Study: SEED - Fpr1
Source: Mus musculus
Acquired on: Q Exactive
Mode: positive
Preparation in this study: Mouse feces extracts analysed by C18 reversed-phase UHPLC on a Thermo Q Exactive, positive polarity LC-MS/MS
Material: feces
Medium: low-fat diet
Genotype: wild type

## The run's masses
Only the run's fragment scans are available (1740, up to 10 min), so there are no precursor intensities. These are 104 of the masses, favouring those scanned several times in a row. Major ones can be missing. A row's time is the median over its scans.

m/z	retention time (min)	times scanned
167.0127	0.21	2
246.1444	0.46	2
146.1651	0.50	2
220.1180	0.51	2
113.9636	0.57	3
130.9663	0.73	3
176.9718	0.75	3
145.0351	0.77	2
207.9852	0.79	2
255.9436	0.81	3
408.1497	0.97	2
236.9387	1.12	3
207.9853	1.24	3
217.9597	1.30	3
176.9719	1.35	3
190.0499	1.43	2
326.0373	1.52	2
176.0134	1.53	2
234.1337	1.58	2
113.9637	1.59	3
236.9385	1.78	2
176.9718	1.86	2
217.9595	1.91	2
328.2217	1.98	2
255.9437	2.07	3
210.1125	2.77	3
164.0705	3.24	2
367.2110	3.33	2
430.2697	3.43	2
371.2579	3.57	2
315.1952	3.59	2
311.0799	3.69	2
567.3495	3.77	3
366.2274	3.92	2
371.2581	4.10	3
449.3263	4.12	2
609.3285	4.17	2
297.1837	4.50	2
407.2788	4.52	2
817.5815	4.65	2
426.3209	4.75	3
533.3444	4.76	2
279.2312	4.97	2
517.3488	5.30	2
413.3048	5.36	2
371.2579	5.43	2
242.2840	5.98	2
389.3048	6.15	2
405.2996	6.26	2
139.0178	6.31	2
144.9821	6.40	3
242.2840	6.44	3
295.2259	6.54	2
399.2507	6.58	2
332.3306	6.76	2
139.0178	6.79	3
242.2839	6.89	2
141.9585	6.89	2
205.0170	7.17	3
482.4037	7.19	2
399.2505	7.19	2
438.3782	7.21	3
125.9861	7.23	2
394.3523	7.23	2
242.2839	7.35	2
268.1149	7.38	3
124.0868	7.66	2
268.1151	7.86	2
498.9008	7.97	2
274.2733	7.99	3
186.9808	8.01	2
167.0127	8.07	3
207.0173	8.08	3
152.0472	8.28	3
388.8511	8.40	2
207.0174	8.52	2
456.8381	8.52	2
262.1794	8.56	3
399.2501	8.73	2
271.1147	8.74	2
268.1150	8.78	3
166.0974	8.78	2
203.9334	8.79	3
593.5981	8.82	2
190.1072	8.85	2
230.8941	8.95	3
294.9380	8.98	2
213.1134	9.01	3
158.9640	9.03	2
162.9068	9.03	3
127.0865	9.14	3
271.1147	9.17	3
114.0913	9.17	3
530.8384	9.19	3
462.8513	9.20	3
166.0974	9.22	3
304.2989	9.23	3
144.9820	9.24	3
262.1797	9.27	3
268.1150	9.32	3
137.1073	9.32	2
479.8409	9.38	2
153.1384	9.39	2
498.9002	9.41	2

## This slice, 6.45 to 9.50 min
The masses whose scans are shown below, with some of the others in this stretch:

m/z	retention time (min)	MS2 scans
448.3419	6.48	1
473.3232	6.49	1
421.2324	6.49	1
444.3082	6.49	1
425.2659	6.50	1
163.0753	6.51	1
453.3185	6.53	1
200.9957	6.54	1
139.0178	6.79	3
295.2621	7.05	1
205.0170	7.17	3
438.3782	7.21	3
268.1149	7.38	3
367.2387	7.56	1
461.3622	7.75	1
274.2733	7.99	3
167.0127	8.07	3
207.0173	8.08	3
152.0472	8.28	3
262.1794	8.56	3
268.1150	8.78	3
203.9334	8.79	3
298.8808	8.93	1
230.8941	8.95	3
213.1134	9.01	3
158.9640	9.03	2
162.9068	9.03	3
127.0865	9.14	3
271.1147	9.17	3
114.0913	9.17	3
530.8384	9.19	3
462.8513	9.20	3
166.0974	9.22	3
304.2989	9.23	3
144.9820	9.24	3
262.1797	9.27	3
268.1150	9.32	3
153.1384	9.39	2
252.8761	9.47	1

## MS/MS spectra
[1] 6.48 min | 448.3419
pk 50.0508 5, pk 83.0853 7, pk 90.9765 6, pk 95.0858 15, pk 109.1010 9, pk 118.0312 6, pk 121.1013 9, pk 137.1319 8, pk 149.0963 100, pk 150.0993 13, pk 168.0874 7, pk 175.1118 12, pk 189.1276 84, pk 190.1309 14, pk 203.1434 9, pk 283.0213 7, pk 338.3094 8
Tentative composition C27H46NO4+.
Peaks: 83.0853 C6H11+ | 95.0858 C7H11+ | 109.1010 C8H13+ | 121.1013 C9H13+ | 137.1319 C10H17+ | 149.0963 C10H13O+ | 175.1118 C12H15O+ | 189.1276 C13H17O+ | 203.1434 C14H19O+

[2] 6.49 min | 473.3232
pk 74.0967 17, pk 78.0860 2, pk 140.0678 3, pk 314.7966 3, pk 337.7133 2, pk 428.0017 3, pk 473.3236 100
Ion formula C27H46NaO5+; adduct and structure open. This ion alone may not settle the call.

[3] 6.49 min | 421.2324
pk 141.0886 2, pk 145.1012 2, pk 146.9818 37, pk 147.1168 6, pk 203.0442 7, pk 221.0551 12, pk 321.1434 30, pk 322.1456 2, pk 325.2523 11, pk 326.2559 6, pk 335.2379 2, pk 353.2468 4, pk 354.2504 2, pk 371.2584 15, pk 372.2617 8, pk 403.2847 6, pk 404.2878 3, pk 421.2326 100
[M+Na]+ of C18H39O7P; probably Tri(butoxyethyl)phosphate, CCCCOCCOP(=O)(OCCOCCCC)OCCOCCCC or a near isomer.
Peaks: 141.0886 C6H14NaO2+ | 145.1012 C11H13+ | 146.9818 C2H5NaO4P+ | 147.1168 C11H15+ | 203.0442 C6H13NaO4P+ | 221.0551 C6H15NaO5P+ | 321.1434 C12H27NaO6P+ (loss of C6H12O) | 421.2326 C18H39NaO7P+ precursor
Structure candidates for C18H39O7P [M+Na]+, most likely first: Tri(butoxyethyl)phosphate, CCCCOCCOP(=O)(OCCOCCCC)OCCOCCCC 46% | tris[2-(2-methylpropoxy)ethyl] phosphate, CC(C)COCCOP(=O)(OCCOCC(C)C)OCCOCC(C)C 21% | tris[2-[(2-methylpropan-2-yl)oxy]ethyl] phosphate, CC(C)(C)OCCOP(=O)(OCCOC(C)(C)C)OCCOC(C)(C)C 4% | not listed 29%

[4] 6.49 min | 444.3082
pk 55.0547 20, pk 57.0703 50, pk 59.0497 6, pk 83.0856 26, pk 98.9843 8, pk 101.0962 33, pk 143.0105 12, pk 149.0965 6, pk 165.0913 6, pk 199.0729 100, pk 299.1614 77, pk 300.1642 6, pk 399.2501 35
C20H47NO7P+; most likely C20H43O7P as [M+NH4]+. No structure assigned.
Peaks: 55.0547 C4H7+ | 57.0703 C4H9+ | 59.0497 C3H7O+ | 83.0856 C6H11+ | 98.9843 H4O4P+ | 101.0962 C6H13O+ | 143.0105 C2H8O5P+ | 149.0965 C10H13O+ | 165.0913 C10H13O2+ | 199.0729 C6H16O5P+ | 299.1614 C12H28O6P+ (loss of C8H19NO) | 399.2501 C18H40O7P+ (loss of C2H7N)

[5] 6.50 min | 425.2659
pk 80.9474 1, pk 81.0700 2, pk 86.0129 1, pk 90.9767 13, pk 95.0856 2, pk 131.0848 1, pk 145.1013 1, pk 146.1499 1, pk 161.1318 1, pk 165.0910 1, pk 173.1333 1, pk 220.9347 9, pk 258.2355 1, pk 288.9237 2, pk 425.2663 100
Ion formula C25H38NaO4+; adduct and structure open. A better scan would help confirm this.

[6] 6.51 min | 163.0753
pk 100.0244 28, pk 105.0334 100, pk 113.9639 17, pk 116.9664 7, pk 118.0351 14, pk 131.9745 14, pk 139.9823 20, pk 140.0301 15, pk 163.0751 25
Ion formula C10H11O2+; adduct and structure open.

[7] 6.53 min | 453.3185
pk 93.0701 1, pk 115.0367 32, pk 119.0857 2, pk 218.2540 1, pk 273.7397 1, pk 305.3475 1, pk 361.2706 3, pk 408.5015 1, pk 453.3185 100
Tentative composition C24H46NaO6+.
Peaks: 93.0701 C7H9+ | 115.0367 C3H8NaO3+ | 119.0857 C9H11+ | 361.2706 C21H38NaO3+ (loss of C3H8O3) | 453.3185 C24H46NaO6+ precursor
Structure candidates for C24H46O6 [M+Na]+, most likely first: Sorbitan stearate, CCCCCCCCCCCCCCCCCC(=O)OCC(O)C1OCC(O)C1O 17% | CCC1CCC(CCC2CC(CCCOCC(O)CO)CC2COCC(O)CO)C1 4% | not listed 79%

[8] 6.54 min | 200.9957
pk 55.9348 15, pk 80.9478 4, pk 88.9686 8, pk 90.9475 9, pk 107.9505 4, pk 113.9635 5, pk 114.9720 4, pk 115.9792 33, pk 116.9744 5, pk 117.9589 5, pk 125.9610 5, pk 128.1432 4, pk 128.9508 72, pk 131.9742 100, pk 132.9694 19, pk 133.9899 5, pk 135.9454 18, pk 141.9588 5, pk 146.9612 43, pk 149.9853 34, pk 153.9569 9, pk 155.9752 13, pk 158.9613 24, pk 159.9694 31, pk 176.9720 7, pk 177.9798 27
Reads as inorganic or metal-containing ion.

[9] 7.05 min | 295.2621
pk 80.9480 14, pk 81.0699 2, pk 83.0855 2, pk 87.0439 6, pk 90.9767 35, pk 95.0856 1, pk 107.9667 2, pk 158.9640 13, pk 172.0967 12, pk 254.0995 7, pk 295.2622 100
Fragments with one fitting formula: 87.0439 C4H7O2+, 81.0699 C6H9+. No confident formula. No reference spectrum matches.

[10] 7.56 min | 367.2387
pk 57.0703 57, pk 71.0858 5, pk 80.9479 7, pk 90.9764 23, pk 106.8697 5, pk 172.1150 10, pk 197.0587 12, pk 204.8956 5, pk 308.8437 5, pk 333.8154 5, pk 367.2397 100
Fragments with one fitting formula: 71.0858 C5H11+, 57.0703 C4H9+. No confident formula. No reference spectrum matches.

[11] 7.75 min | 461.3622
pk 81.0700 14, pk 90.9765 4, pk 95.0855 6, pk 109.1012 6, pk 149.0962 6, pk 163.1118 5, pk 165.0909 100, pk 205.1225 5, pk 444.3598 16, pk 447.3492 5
C29H49O4+; most likely C29H48O4 as [M+H]+. No structure assigned.
Peaks: 81.0700 C6H9+ | 95.0855 C7H11+ | 109.1012 C8H13+ | 149.0962 C10H13O+ | 163.1118 C11H15O+ | 165.0909 C10H13O2+ | 205.1225 C13H17O2+ | 444.3598 C29H48O3+•

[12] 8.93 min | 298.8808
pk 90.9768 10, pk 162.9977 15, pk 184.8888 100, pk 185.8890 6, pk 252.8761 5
Reads as inorganic or metal-containing ion.

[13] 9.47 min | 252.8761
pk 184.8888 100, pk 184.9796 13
Reads as inorganic or metal-containing ion.

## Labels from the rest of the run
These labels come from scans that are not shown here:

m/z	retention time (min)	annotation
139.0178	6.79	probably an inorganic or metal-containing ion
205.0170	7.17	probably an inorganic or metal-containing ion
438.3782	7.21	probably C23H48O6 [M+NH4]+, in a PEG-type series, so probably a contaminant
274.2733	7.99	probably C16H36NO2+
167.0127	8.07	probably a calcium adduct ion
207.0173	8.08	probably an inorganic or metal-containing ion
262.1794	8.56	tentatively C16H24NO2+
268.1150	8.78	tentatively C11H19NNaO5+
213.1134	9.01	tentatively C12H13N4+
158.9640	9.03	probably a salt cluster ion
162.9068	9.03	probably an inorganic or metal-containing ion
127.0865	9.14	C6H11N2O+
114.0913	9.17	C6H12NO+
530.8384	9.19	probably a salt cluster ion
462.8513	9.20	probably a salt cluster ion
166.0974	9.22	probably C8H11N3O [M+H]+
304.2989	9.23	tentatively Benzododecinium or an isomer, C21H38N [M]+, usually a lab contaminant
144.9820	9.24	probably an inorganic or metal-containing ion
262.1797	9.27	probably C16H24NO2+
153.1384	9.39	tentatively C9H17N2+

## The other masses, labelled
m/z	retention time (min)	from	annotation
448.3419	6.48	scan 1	tentatively C27H46NO4+
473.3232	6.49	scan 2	probably C27H46NaO5+
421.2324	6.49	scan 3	likely Tri(butoxyethyl)phosphate or an isomer, C18H39O7P [M+Na]+, usually a lab contaminant
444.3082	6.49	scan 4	probably C20H43O7P [M+NH4]+
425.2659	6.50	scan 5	probably C25H38NaO4+
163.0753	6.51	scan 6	probably C10H11O2+
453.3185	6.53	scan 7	tentatively C24H46NaO6+
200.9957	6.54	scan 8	probably an inorganic or metal-containing ion
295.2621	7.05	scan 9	unassigned
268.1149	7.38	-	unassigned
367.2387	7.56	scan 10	unassigned
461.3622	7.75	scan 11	probably C29H48O4 [M+H]+
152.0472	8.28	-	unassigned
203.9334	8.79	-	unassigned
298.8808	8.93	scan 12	probably an inorganic or metal-containing ion
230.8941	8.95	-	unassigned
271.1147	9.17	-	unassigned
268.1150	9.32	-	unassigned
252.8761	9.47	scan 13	probably an inorganic or metal-containing ion